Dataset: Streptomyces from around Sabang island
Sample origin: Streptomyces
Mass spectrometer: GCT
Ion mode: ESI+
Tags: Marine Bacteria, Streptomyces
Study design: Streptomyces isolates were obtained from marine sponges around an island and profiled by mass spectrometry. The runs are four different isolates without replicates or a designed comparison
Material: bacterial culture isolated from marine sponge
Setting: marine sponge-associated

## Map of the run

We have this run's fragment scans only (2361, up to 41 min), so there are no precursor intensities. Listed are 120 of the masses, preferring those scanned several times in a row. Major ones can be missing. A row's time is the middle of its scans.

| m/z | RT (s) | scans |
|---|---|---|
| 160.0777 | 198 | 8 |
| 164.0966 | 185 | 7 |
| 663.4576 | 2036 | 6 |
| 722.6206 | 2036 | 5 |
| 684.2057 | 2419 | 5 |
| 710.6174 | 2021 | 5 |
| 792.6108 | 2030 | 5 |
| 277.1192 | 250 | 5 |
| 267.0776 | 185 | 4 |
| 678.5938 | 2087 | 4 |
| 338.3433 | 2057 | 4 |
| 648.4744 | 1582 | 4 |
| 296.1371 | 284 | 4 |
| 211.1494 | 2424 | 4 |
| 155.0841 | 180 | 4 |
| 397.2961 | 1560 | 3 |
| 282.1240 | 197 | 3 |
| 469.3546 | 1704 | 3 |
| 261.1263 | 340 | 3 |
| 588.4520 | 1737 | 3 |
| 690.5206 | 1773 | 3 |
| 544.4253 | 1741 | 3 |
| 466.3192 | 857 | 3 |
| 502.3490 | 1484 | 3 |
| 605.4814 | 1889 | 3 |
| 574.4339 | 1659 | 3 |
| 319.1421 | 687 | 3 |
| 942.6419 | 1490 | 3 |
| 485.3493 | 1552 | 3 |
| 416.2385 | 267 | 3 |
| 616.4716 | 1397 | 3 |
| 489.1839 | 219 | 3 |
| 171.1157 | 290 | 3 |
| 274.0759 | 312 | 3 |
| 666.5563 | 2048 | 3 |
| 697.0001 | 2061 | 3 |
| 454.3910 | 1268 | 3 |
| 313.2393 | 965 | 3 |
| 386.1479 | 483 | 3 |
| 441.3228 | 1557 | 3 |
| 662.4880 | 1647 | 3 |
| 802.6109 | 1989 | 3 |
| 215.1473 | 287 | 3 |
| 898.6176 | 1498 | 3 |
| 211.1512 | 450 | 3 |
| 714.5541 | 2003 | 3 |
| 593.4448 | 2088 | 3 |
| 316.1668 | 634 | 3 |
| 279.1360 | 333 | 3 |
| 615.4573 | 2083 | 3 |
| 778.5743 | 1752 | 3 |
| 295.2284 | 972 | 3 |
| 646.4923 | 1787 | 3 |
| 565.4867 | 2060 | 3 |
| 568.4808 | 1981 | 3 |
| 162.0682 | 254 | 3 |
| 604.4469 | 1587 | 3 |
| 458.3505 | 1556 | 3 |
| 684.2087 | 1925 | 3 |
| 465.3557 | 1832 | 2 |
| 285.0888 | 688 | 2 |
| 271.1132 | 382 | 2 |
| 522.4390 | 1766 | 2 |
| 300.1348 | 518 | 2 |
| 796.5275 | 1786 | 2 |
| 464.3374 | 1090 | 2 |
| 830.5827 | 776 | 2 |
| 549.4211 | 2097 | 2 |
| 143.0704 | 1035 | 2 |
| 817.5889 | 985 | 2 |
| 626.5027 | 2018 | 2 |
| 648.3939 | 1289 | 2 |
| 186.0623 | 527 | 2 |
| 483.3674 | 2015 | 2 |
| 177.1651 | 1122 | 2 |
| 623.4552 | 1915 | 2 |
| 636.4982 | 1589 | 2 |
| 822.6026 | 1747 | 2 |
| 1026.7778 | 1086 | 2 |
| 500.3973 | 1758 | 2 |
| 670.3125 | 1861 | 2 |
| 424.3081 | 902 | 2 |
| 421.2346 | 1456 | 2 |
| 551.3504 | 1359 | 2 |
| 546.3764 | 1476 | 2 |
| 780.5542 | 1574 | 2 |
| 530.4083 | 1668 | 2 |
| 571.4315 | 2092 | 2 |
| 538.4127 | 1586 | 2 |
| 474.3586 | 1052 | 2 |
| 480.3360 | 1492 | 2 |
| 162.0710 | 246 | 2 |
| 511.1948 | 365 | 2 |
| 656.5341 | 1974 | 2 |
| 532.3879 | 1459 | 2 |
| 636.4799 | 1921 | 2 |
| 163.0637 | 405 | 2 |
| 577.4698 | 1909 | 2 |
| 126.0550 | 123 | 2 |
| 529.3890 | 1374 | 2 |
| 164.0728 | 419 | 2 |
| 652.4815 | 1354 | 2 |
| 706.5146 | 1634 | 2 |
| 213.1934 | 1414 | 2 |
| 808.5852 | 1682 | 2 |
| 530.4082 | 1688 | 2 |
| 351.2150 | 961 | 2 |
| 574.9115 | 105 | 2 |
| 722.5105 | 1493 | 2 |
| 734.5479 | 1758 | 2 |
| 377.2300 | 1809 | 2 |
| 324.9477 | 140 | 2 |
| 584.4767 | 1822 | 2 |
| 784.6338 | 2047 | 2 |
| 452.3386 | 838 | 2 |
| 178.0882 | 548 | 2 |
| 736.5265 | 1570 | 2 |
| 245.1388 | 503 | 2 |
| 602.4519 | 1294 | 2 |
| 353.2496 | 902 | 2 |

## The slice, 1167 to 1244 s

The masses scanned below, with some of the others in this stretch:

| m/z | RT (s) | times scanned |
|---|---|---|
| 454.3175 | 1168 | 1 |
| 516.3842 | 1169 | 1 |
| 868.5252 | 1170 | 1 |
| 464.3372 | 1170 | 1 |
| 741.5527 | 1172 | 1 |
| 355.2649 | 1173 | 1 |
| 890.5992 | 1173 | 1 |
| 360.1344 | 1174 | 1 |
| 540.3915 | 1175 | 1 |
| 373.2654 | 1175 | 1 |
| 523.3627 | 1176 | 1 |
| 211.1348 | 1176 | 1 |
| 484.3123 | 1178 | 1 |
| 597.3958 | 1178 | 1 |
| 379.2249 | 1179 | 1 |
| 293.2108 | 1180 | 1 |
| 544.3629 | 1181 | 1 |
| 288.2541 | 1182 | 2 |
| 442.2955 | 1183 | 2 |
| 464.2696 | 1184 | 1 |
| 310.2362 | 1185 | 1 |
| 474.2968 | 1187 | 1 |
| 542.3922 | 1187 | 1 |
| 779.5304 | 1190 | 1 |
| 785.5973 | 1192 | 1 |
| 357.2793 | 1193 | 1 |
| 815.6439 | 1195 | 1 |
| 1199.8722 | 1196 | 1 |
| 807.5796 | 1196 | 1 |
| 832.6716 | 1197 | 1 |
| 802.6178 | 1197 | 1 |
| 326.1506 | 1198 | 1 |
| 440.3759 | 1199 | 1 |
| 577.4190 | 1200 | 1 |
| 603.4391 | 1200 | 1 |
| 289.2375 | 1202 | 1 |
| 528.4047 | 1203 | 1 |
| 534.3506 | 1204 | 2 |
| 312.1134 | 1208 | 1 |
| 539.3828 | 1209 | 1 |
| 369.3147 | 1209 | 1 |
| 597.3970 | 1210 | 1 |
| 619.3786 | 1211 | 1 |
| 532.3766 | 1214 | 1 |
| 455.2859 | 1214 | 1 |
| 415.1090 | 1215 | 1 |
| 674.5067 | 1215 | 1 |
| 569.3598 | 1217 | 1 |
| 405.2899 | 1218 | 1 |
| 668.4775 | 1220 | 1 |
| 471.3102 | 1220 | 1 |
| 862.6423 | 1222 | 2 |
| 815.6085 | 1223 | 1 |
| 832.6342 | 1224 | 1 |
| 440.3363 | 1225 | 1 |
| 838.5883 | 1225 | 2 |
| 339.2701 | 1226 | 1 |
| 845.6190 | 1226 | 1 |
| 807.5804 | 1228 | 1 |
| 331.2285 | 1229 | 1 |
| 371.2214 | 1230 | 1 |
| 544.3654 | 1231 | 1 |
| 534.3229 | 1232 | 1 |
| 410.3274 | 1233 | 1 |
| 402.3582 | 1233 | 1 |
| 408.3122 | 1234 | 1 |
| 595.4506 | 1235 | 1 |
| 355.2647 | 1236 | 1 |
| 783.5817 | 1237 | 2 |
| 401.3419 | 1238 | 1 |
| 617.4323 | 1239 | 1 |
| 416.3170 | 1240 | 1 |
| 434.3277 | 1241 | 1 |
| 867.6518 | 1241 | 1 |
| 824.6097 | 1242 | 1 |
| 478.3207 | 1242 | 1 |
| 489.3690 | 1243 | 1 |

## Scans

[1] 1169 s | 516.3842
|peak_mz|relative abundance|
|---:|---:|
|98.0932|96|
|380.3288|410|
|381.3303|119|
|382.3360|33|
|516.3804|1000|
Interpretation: Tentative formulas, best first: C28H55NO5P+ 0.22. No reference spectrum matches.

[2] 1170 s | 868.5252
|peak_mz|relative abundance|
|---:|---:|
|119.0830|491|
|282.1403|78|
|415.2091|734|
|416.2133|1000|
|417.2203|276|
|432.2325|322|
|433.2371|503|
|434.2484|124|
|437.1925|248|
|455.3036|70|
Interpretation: Formula: undetermined. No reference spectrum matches.

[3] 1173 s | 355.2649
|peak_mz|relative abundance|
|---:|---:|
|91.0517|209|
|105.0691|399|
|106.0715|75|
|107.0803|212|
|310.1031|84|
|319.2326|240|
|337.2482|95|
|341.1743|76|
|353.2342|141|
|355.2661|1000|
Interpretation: Ion formula probably C24H35O2+.

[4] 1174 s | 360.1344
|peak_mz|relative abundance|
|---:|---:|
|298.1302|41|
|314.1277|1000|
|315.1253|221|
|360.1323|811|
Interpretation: [M+H]+ of C21H17N3O3; best candidate, uncertain: O=C(NC(Cc1ccccc1)C(=O)O)c1nccc2c1[nH]c1ccccc12. Likely class: Carboxylic acids and derivatives.
Peak assignments: m/z 314.1277 C20H16N3O+ (loss of CH2O2); m/z 360.1323 C21H18N3O3+ precursor
Ranked candidates for C21H17N3O3 [M+H]+: O=C(NC(Cc1ccccc1)C(=O)O)c1nccc2c1[nH]c1ccccc12, p=58%; O=C(NC(Cc1ccccc1)C(=O)O)c1cc2c(cn1)[nH]c1ccccc12, p=4%; none of these, p=38%

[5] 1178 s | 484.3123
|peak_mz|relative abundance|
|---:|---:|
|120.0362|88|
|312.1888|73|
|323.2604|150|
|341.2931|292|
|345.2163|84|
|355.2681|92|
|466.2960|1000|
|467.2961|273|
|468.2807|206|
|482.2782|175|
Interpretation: Ion formula probably C26H46NO5S+.

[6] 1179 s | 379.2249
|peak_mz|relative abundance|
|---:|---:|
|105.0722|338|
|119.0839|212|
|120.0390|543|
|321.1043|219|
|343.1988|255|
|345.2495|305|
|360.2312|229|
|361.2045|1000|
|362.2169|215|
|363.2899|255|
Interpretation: Formula: undetermined. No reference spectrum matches.

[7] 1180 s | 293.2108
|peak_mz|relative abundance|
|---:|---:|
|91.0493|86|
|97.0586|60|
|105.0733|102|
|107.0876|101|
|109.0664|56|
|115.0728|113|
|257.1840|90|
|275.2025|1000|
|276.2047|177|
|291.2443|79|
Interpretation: Composition C16H30NaO3+; not identified further. Another ion of the same compound would help confirm this.

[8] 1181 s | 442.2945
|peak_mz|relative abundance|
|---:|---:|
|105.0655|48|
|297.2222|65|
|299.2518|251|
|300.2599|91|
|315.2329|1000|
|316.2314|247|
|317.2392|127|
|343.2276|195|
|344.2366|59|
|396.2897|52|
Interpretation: Ion formula probably C27H40NO4+. This scan alone may not settle the call.
Peak assignments: m/z 297.2222 C21H29O+; m/z 315.2329 C21H31O2+; m/z 343.2276 C22H31O3+ (loss of C5H9NO); m/z 344.2366 C25H30N+; m/z 396.2897 C26H38NO2+ (loss of CH2O2)

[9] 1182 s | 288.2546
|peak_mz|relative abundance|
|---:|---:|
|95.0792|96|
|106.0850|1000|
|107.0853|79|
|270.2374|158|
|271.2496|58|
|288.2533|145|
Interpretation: Composition C16H34NO3+; not identified further. This scan alone may not settle the call.

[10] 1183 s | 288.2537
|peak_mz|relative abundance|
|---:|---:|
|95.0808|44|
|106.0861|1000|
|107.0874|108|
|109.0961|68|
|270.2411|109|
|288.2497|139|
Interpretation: [M+H]+ of C16H33NO3; a weak lead is Lauryl diethanolamide, CCCCCCCCCCCC(=O)N(CCO)CCO or something close to it. Likely class: Fatty Acyls.
Peak assignments: m/z 106.0861 C4H12NO2+
Ranked candidates for C16H33NO3 [M+H]+: Lauryl diethanolamide, CCCCCCCCCCCC(=O)N(CCO)CCO, p=43%; none of these, p=57%

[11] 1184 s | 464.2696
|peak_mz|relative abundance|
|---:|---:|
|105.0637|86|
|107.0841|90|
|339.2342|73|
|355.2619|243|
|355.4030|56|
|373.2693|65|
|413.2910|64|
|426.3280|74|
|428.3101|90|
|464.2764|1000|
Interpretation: Formula: undetermined. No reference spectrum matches.

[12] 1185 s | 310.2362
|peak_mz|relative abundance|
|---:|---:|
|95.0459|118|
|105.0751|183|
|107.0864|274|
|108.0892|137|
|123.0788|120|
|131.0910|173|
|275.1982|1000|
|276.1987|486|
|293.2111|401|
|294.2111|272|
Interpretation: Comes out with scan 10, and together they fit one molecule, C16H33NO3, as [M+H]+ there and [M+Na]+ here. From this scan alone: Mass differences fit H2O + NH3 to 275.1982. Low-mass fragments fit 107.0864 C8H11+. Formula: undetermined. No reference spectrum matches.

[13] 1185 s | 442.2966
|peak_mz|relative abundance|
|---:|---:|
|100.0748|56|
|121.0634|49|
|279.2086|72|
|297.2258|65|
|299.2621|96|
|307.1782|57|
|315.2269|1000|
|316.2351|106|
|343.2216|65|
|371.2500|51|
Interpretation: Ion formula probably C27H40NO4+. Some main peaks are unassigned, so the spectrum may be mixed.

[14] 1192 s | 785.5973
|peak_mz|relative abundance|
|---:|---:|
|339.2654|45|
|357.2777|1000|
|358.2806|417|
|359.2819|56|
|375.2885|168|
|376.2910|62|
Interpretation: Ion formula probably C48H81O8+.
Peak assignments: m/z 357.2777 C24H37O2+; m/z 375.2885 C24H39O3+

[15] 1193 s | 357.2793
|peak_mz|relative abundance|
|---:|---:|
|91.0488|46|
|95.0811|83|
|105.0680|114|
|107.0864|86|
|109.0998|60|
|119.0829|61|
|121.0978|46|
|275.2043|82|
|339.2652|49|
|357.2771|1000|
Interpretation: Low-mass fragments fit 107.0864 C8H11+. Formula: undetermined. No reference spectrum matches.

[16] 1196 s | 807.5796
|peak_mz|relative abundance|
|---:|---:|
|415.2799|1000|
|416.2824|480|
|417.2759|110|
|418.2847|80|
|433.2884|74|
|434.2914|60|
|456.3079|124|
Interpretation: Composition C48H80NaO8+; not identified further. Likely class: Steroids and steroid derivatives.
Peak assignments: m/z 415.2799 C24H40NaO4+; m/z 417.2759 C27H38NaO2+
Ranked candidates for C24H40O4 [2M+Na]+: ChenoDeoxyCholic acid, CC(CCC(=O)O)C1CCC2C3C(O)CC4CC(O)CCC4(C)C3CCC12C, p=19%; Hyodeoxycholic acid, CC(CCC(=O)O)C1CCC2C3CC(O)C4CC(O)CCC4(C)C3CCC12C, p=8%; CC(CCC(=O)O)C1CCC2C3CCC4CC(O)CCC4(C)C3C(O)CC12C, p=6%; 1beta,3alpha-Dihydroxy-5beta-cholan-24-oic Acid, CC(CCC(=O)O)C1CCC2C3CCC4CC(O)CC(O)C4(C)C3CCC12C, p=4%; none of these, p=63%

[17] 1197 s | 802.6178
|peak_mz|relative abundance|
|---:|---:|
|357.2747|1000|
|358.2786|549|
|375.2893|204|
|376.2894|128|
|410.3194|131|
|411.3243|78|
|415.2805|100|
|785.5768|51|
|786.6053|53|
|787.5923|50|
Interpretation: Ion formula probably C48H84NO8+. Another ion of the same compound would help confirm this. Some main peaks are unassigned, so the spectrum may be mixed.

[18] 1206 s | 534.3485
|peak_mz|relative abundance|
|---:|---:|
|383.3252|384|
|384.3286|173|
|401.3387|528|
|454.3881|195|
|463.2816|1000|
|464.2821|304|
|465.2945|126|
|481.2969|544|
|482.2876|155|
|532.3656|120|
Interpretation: Mass differences fit SO3 to 454.3881. Formula: undetermined. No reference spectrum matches.

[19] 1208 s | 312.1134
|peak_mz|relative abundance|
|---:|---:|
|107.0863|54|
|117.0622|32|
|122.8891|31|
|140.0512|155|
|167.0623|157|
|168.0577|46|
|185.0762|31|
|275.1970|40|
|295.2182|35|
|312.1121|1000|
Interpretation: Low-mass fragments fit 107.0863 C8H11+. Formula: undetermined. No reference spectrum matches.

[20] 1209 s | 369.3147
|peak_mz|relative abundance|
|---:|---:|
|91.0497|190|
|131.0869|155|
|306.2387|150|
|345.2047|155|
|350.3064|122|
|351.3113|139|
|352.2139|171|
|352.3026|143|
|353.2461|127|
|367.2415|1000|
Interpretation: Low-mass fragments fit 131.0869 C10H11+. Formula: undetermined. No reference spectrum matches.

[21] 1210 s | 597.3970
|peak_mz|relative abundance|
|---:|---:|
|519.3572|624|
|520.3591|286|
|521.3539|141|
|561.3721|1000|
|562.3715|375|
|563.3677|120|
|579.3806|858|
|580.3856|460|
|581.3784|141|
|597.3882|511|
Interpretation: Mass differences fit 2 H2O to 561.3721. Formula: undetermined. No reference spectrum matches.

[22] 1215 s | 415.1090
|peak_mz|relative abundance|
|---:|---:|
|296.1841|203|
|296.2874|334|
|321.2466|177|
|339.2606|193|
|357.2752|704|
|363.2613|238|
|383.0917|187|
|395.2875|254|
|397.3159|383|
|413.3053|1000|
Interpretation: Formula: undetermined. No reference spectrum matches.

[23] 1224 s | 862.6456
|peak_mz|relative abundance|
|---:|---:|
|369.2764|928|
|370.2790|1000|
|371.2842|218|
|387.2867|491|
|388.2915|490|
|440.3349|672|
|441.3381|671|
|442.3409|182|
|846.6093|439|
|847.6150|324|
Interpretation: Ion formula probably C50H88NO10+. Another ion of the same compound would help confirm this.

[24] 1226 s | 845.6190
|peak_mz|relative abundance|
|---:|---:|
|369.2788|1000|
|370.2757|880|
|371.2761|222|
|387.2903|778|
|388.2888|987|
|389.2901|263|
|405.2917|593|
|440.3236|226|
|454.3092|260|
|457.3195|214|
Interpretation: Ion formula probably C50H85O10+.

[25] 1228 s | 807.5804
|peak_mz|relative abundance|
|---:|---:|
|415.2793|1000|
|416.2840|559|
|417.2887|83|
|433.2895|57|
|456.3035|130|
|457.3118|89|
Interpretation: Composition C48H80NaO8+; not identified further.

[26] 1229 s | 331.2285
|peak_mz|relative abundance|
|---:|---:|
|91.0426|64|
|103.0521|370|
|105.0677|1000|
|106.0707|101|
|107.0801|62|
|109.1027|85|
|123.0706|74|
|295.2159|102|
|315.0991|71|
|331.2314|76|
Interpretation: Ion formula probably C21H31O3+. Some main peaks are unassigned, so the spectrum may be mixed.

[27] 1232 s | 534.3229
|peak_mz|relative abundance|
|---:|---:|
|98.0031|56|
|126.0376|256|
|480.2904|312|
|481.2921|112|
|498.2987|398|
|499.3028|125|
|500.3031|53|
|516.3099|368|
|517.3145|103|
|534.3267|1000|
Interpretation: Ion formula probably C30H48NO5S+.

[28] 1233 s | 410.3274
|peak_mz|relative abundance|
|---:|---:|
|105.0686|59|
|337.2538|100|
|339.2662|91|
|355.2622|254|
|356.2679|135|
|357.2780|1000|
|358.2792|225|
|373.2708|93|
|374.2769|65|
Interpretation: Ion formula probably C24H44NO4+. This spectrum alone may not be enough to confirm it.
Peak assignments: m/z 357.2780 C24H37O2+ (loss of 2 H2O + NH3)
Ranked candidates for C24H40O4 [M+NH4]+: Deoxycholic acid, CC(CCC(=O)O)C1CCC2C3CCC4CC(O)CCC4(C)C3CC(O)C12C, p=8%; Hyodeoxycholic acid, CC(CCC(=O)O)C1CCC2C3CC(O)C4CC(O)CCC4(C)C3CCC12C, p=6%; ChenoDeoxyCholic acid, CC(CCC(=O)O)C1CCC2C3C(O)CC4CC(O)CCC4(C)C3CCC12C, p=4%; CC1CCC2(C)C(C1)CC(O)C1C3CCC(C(C)CCC(=O)O)C3C(O)CC12, p=3%; none of these, p=79%

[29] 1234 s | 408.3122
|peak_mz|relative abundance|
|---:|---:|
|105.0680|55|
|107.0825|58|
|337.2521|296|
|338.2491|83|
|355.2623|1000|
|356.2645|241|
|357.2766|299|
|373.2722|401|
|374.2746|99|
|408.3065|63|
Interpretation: Ion formula probably C24H42NO4+. This spectrum alone may not be enough to confirm it.
Peak assignments: m/z 337.2521 C24H33O+; m/z 338.2491 C23H32NO+; m/z 355.2623 C24H35O2+ (loss of 2 H2O + NH3); m/z 373.2722 C24H37O3+ (loss of H2O + NH3)
Ranked candidates for C24H38O4 [M+NH4]+: Apocholic acid, CC(CCC(=O)O)C1CCC2=C3CCC4CC(O)CCC4(C)C3CC(O)C21C, p=15%; none of these, p=85%

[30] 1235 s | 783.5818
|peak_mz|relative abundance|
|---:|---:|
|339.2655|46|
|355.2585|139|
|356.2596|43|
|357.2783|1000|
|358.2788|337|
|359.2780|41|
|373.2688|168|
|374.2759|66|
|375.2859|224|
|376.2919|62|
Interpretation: Composition C48H79O8+; not identified further. This scan alone may not settle the call.
Peak assignments: m/z 357.2783 C24H37O2+; m/z 359.2780 C20H39O5+

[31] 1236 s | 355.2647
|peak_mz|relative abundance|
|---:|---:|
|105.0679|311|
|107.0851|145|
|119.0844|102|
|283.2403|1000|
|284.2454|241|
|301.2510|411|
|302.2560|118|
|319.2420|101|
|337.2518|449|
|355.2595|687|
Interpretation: Mass differences fit H2O to 337.2518, 2 H2O to 319.2420. Formula: undetermined. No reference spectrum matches.

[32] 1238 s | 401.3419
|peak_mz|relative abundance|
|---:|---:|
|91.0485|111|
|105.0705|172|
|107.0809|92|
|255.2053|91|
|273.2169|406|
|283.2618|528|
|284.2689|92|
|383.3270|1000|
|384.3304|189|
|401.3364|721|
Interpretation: Low-mass fragments fit 107.0809 C3H11N2O2+, 105.0705 C8H9+. Tentative formulas, best first: C22H45N2O4+ 0.11. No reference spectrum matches.

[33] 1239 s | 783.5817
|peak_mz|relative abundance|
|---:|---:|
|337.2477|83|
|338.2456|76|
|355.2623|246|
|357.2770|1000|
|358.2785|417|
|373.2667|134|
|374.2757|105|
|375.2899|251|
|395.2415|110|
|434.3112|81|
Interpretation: C48H79O8+; most likely C48H78O8 as [M+H]+. No structure assigned.

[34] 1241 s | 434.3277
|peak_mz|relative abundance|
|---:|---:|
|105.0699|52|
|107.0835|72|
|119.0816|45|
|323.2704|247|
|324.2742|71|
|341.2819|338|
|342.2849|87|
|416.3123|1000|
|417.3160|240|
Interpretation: Ion formula probably C26H44NO4+. Another ion of the same compound would help confirm this.

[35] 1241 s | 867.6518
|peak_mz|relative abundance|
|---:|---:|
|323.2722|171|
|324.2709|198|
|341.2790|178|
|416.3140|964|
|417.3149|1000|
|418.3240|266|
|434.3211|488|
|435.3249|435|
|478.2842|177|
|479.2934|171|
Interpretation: Composition C52H87N2O8+; not identified further.
Peak assignments: m/z 324.2709 C23H34N+; m/z 341.2790 C19H37N2O3+; m/z 418.3240 C30H42O+•; m/z 434.3211 C30H42O2+•; m/z 479.2934 C29H39N2O4+

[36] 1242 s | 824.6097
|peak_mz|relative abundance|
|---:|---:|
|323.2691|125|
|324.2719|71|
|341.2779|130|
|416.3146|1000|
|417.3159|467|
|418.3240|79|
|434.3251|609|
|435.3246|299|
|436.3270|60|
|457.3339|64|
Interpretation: Ion formula probably C50H82NO8+. Another ion of the same compound would help confirm this.
Peak assignments: m/z 324.2719 C23H34N+; m/z 435.3246 C30H43O2+; m/z 457.3339 C29H45O4+

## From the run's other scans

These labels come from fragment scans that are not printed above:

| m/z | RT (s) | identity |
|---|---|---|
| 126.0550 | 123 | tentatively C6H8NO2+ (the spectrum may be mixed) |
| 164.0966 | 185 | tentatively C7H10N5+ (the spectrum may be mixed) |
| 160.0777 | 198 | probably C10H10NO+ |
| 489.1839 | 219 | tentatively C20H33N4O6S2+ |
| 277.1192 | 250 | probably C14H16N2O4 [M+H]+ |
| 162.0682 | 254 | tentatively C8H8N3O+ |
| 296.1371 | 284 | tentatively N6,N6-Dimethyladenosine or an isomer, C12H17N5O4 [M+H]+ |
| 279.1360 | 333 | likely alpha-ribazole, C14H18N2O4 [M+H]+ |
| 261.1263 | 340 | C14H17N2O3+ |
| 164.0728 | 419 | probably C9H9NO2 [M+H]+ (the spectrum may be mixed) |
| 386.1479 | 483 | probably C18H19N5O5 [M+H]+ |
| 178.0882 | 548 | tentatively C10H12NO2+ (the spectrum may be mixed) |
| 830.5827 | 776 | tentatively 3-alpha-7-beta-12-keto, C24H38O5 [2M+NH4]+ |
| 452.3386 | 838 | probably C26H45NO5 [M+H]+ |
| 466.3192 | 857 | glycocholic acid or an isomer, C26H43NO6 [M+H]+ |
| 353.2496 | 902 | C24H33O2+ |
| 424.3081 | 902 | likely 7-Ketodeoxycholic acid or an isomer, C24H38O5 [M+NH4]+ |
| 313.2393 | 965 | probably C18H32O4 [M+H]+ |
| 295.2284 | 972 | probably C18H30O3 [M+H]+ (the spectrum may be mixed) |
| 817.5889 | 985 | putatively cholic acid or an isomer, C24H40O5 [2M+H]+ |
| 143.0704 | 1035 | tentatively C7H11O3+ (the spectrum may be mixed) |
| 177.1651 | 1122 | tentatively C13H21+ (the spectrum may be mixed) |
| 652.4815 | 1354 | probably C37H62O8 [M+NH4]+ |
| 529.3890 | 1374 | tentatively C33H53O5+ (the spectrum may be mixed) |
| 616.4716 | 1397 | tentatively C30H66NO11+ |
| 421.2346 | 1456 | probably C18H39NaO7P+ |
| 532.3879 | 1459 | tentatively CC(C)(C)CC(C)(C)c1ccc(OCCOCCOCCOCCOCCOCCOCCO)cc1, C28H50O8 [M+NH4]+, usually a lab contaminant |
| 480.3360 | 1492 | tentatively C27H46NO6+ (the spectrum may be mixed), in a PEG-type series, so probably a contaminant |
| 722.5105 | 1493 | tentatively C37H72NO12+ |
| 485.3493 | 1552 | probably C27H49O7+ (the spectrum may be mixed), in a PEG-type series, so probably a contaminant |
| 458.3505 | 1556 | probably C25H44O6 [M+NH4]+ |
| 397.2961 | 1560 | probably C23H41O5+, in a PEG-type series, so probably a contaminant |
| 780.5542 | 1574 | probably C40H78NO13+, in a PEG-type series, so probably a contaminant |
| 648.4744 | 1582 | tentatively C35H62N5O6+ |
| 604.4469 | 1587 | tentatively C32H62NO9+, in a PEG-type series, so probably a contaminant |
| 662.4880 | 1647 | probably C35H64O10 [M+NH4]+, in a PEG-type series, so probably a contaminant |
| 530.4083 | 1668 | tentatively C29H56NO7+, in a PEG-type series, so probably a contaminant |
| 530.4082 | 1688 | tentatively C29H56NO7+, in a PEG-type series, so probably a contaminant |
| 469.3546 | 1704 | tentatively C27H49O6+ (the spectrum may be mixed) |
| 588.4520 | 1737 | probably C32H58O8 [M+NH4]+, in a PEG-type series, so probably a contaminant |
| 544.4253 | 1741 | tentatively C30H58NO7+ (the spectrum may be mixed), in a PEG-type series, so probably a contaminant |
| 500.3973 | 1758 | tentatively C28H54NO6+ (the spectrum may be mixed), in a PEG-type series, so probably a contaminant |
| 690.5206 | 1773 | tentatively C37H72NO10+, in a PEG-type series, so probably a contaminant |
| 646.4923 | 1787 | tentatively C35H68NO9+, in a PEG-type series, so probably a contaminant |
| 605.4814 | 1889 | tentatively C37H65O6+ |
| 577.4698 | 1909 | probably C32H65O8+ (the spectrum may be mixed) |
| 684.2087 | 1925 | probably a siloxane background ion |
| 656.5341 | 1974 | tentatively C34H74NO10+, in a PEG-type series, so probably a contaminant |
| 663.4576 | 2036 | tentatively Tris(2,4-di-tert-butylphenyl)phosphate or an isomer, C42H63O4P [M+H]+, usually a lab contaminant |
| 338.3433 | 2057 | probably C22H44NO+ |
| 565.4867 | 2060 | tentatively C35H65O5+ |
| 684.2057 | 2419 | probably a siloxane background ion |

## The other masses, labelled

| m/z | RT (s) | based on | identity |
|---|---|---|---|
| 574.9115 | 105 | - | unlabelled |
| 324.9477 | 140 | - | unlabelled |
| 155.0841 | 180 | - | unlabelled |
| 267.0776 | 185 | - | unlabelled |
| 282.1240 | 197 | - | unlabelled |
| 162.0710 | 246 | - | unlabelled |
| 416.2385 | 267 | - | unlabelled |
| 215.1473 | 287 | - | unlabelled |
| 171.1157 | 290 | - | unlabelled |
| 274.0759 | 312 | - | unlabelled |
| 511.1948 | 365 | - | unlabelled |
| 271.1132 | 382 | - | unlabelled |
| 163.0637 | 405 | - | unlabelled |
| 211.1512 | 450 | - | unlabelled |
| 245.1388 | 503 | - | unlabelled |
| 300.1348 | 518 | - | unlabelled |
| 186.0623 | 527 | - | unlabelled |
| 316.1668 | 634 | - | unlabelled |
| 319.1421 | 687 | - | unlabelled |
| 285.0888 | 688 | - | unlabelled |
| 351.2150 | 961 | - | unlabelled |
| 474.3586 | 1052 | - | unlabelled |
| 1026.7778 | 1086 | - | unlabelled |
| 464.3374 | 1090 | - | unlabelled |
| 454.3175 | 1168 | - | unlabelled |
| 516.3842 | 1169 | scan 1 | unlabelled |
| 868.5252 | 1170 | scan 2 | unlabelled |
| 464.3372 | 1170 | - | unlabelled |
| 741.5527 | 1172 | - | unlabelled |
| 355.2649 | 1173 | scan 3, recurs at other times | tentatively C24H35O2+ (perhaps background, or a peak's tail) |
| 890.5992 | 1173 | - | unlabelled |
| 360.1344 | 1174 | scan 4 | tentatively O=C(NC(Cc1ccccc1)C(=O)O)c1nccc2c1[nH]c1ccccc12, C21H17N3O3 [M+H]+ |
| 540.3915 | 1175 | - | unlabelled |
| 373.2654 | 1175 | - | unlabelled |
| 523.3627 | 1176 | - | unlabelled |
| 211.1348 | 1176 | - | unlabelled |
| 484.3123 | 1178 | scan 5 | tentatively C26H46NO5S+ |
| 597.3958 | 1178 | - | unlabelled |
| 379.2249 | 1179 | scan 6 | unlabelled |
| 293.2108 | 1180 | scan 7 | probably C16H30NaO3+ |
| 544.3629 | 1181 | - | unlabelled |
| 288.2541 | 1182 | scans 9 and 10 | tentatively Lauryl diethanolamide or an isomer, C16H33NO3 [M+H]+, usually a lab contaminant |
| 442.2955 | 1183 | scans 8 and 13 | tentatively C27H40NO4+ |
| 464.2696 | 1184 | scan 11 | unlabelled |
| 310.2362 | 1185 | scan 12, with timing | probably [M+Na]+ of the molecule that gives 288.2541 (tentatively Lauryl diethanolamide or an isomer), usually a lab contaminant |
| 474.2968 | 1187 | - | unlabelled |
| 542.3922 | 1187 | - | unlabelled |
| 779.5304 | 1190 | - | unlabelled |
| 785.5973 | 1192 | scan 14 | tentatively C48H81O8+ |
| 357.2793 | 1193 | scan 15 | unlabelled |
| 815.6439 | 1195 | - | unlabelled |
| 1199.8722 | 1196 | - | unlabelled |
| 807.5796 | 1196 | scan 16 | C48H80NaO8+ |
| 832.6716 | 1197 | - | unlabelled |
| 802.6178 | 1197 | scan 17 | tentatively C48H84NO8+ (the spectrum may be mixed) |
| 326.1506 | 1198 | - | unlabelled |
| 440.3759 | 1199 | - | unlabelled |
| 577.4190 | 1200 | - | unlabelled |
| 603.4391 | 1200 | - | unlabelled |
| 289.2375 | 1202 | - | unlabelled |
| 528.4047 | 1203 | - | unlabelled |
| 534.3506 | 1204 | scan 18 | unlabelled |
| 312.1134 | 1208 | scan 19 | unlabelled |
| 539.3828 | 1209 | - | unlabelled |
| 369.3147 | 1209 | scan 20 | unlabelled |
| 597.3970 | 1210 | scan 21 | unlabelled |
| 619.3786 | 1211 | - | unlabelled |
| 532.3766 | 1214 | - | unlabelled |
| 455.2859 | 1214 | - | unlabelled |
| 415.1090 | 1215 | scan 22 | unlabelled |
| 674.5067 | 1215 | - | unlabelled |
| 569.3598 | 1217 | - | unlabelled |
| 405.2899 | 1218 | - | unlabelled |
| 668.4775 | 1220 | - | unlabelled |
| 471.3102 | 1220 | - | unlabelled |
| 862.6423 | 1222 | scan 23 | tentatively C50H88NO10+ |
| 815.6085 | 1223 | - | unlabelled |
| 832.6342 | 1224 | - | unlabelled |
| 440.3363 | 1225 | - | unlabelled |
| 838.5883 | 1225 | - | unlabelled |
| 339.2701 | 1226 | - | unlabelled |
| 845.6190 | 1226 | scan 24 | tentatively C50H85O10+ |
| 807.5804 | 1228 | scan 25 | probably C48H80NaO8+ |
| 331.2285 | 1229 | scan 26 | tentatively C21H31O3+ (the spectrum may be mixed) |
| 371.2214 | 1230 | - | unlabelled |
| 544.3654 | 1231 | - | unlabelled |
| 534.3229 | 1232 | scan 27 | tentatively C30H48NO5S+ |
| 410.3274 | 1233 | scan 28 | tentatively C24H44NO4+ |
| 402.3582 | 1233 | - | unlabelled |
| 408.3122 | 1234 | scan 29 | tentatively C24H42NO4+ |
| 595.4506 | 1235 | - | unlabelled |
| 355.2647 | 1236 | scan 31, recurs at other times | unlabelled (perhaps background, or a peak's tail) |
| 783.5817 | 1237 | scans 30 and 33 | probably C48H78O8 [M+H]+ |
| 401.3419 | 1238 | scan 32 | unlabelled |
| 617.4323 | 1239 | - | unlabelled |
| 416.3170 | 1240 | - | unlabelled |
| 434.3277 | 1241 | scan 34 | tentatively C26H44NO4+ |
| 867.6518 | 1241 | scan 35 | C52H87N2O8+ |
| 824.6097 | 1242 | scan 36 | tentatively C50H82NO8+ |
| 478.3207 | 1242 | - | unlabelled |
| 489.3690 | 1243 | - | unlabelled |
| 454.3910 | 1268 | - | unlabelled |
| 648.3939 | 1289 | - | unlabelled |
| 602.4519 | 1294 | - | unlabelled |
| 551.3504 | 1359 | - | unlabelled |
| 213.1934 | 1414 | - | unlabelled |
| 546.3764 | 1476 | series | probably a PEG-type polymer or detergent, one of a series with steps of C2H4O |
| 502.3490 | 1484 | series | probably a PEG-type polymer or detergent, one of a series with steps of C2H4O |
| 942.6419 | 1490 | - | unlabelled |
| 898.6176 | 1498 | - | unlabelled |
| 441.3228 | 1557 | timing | probably [M+H]+ of the molecule that gives 458.3505 (C25H44O6) |
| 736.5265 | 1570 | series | probably a PEG-type polymer or detergent, one of a series with steps of C2H4O |
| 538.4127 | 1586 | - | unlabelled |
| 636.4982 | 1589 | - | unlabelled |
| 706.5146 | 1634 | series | probably a PEG-type polymer or detergent, one of a series with steps of C2H4O |
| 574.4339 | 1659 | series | probably a PEG-type polymer or detergent, one of a series with steps of C2H4O |
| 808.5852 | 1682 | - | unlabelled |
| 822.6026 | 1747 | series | probably a PEG-type polymer or detergent, one of a series with steps of C2H4O |
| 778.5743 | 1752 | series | probably a PEG-type polymer or detergent, one of a series with steps of C2H4O |
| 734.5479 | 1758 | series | probably a PEG-type polymer or detergent, one of a series with steps of C2H4O |
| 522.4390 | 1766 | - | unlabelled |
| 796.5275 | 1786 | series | probably a PEG-type polymer or detergent, one of a series with steps of C2H4O |
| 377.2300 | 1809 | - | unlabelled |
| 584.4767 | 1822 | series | probably a PEG-type polymer or detergent, one of a series with steps of C2H4O |
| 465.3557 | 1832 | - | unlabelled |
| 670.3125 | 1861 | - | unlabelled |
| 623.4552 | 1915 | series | probably a PEG-type polymer or detergent, one of a series with steps of C2H4O |
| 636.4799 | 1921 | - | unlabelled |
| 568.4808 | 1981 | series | probably a PEG-type polymer or detergent, one of a series with steps of C2H4O |
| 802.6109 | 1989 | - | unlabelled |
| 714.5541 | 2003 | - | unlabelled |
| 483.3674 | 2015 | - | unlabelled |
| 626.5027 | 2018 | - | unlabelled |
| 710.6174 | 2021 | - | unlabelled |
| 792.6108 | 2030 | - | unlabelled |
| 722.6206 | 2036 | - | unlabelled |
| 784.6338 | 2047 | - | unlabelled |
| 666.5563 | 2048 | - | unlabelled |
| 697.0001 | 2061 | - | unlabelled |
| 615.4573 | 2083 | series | probably a PEG-type polymer or detergent, one of a series with steps of C2H4O |
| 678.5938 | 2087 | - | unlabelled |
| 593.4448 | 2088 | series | probably a PEG-type polymer or detergent, one of a series with steps of C2H4O |
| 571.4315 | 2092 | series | probably a PEG-type polymer or detergent, one of a series with steps of C2H4O |
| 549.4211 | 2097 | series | probably a PEG-type polymer or detergent, one of a series with steps of C2H4O |
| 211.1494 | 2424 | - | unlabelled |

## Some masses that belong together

- At 1182 s, 2 masses probably come from one molecule, tentatively Lauryl diethanolamide or an isomer (C16H33NO3), usually a lab contaminant: 288.2541 [M+H]+ and 310.2362 [M+Na]+.
- At 1556 s, 2 masses probably come from one molecule, C25H44O6: 458.3505 [M+NH4]+ and 441.3228 [M+H]+.